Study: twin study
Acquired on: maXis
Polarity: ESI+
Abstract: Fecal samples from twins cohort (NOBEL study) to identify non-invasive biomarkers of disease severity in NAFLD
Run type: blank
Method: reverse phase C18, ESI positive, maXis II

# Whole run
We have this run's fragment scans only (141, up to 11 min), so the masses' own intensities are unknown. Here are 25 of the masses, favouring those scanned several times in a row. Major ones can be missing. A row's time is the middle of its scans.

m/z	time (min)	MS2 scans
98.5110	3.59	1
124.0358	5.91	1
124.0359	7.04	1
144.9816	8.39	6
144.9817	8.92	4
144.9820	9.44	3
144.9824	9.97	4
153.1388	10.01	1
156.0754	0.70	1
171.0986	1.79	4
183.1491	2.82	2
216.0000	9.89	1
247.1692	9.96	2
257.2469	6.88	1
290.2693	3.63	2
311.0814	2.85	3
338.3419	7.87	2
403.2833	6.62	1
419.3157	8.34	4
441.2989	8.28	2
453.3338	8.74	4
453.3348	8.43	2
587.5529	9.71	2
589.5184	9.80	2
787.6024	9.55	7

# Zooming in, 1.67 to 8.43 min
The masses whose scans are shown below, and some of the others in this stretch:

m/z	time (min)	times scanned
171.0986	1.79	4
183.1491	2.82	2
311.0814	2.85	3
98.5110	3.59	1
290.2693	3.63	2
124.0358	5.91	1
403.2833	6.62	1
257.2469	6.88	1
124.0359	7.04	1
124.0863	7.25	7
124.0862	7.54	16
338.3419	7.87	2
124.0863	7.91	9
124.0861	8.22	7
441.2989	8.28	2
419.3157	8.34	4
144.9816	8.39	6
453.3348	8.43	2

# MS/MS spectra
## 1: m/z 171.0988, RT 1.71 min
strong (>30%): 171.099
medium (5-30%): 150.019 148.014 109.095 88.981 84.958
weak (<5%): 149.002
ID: Tentative composition C7H16NaO3+. A better scan would help confirm this.

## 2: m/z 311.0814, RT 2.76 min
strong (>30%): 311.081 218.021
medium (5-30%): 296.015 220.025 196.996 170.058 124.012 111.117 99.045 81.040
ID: The ion is C12H15N4O4S+. A better scan would help confirm this.

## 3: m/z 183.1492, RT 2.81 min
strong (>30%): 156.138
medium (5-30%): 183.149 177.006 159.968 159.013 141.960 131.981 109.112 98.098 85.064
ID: Ion C10H19N2O+, likely [M+H]+ of C10H18N2O; structure open. A better scan would help confirm this.
Peaks: 85.064: C5H9O+ (C5H10N2 lost) | 156.138: C9H18NO+ (HCN lost) | 183.149: C10H19N2O+ precursor

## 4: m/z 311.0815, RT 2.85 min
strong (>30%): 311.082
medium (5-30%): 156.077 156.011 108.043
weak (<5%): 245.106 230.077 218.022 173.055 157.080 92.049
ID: [M+H]+ of C12H14N4O4S, probably Sulfadimethoxine, COc1cc(NS(=O)(=O)c2ccc(N)cc2)nc(OC)n1. Class: Benzene and substituted derivatives.
Peaks: 92.049: C6H6N+ | 108.043: C6H6NO+ | 156.011: C6H6NO2S+ (C6H9N3O2 lost) | 173.055: C6H9N2O4+ (C6H6N2S lost) | 218.022: C6H8N3O4S+ (C6H7N lost) | 311.082: C12H15N4O4S+ precursor
Structure candidates for C12H14N4O4S [M+H]+, most likely first: Sulfadimethoxine, COc1cc(NS(=O)(=O)c2ccc(N)cc2)nc(OC)n1, p=0.79 | sulphamoprine, COc1cc(OC)nc(NS(=O)(=O)c2ccc(N)cc2)n1, p=0.09 | Sulfadoxine, COc1ncnc(NS(=O)(=O)c2ccc(N)cc2)c1OC, p=0.05 | none of these, p=0.07

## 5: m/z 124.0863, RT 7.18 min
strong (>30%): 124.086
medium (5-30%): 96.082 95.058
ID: The ion is C6H10N3+. A better scan would help confirm this.

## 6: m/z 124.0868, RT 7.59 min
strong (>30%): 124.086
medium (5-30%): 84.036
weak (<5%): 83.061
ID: The ion is C6H10N3+. A better scan would help confirm this.

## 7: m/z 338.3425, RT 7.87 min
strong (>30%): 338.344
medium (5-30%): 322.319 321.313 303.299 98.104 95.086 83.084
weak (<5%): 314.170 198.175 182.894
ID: Low-mass fragments fit 95.086 C7H11+. Formula: undetermined. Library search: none.

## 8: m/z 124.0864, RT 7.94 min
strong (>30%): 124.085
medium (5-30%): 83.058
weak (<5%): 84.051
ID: Tentative composition C6H10N3+. A better scan would help confirm this.

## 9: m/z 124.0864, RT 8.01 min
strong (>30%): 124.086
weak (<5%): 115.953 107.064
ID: The ion is C6H10N3+. A better scan would help confirm this.

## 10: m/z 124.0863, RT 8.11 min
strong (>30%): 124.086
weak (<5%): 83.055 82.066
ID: The ion is C6H10N3+. A better scan would help confirm this.

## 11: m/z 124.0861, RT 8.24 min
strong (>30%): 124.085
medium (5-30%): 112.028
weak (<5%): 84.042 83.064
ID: The ion is C6H10N3+. A better scan would help confirm this.

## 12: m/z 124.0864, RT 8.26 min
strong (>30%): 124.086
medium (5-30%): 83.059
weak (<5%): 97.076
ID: The ion is C6H10N3+. A better scan would help confirm this.
Peaks: 83.059: C4H7N2+ (C2H3N lost) | 97.076: C5H9N2+ (HCN lost) | 124.086: C6H10N3+ precursor

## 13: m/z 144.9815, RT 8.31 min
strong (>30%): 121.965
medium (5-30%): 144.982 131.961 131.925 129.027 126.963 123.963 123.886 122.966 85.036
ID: Likely inorganic or metal-containing ion.

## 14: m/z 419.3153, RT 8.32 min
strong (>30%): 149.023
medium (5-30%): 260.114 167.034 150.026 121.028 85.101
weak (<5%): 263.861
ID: [M+H]+ of C26H42O4; a weak lead is Diisononyl phthalate, CC(C)CCCCCCOC(=O)c1ccccc1C(=O)OCCCCCCC(C)C or something close to it. Class: Benzene and substituted derivatives.
Peaks: 85.101: C6H13+ | 121.028: C7H5O2+ | 149.023: C8H5O3+ | 167.034: C8H7O4+

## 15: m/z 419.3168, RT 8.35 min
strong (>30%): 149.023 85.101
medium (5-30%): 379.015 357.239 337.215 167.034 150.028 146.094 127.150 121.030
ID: [M+H]+ of C26H42O4; a weak lead is Diisononyl phthalate, CC(C)CCCCCCOC(=O)c1ccccc1C(=O)OCCCCCCC(C)C or something close to it.
Peaks: 85.101: C6H13+ | 149.023: C8H5O3+ | 167.034: C8H7O4+ | 357.239: C23H33O3+
Structure candidates for C26H42O4 [M+H]+, most likely first: Diisononyl phthalate, CC(C)CCCCCCOC(=O)c1ccccc1C(=O)OCCCCCCC(C)C, p=0.41 | Dinonyl phthalate, CCCCCCCCCOC(=O)c1ccccc1C(=O)OCCCCCCCCC, p=0.05 | Bis(3,5,5-trimethylhexyl) phthalate, CC(CCOC(=O)c1ccccc1C(=O)OCCC(C)CC(C)(C)C)CC(C)(C)C, p=0.04 | none of these, p=0.50

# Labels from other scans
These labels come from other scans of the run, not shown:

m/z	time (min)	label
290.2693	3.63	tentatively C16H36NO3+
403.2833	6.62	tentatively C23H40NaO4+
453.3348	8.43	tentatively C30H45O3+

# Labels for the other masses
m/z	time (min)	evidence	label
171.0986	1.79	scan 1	tentatively C7H16NaO3+
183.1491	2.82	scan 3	probably C10H18N2O [M+H]+
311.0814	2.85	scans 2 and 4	likely Sulfadimethoxine, C12H14N4O4S [M+H]+, often an added standard
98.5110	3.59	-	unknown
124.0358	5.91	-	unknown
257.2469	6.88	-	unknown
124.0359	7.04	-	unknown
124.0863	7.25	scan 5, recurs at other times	probably C6H10N3+ (perhaps background, or a peak's tail)
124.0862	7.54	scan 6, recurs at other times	probably C6H10N3+ (perhaps background, or a peak's tail)
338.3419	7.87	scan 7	unknown
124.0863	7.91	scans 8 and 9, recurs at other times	tentatively C6H10N3+ (perhaps background, or a peak's tail)
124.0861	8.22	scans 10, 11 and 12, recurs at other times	probably C6H10N3+ (perhaps background, or a peak's tail)
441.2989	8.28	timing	probably [M+Na]+ of the molecule that gives 419.3157 (tentatively Diisononyl phthalate or an isomer), usually a lab contaminant
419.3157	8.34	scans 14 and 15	tentatively Diisononyl phthalate or an isomer, C26H42O4 [M+H]+, usually a lab contaminant
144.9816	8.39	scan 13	probably an inorganic or metal-containing ion

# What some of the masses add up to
- At 8.34 min, 2 masses probably come from one molecule, tentatively Diisononyl phthalate or an isomer (C26H42O4), usually a lab contaminant: 419.3157 [M+H]+ and 441.2989 [M+Na]+.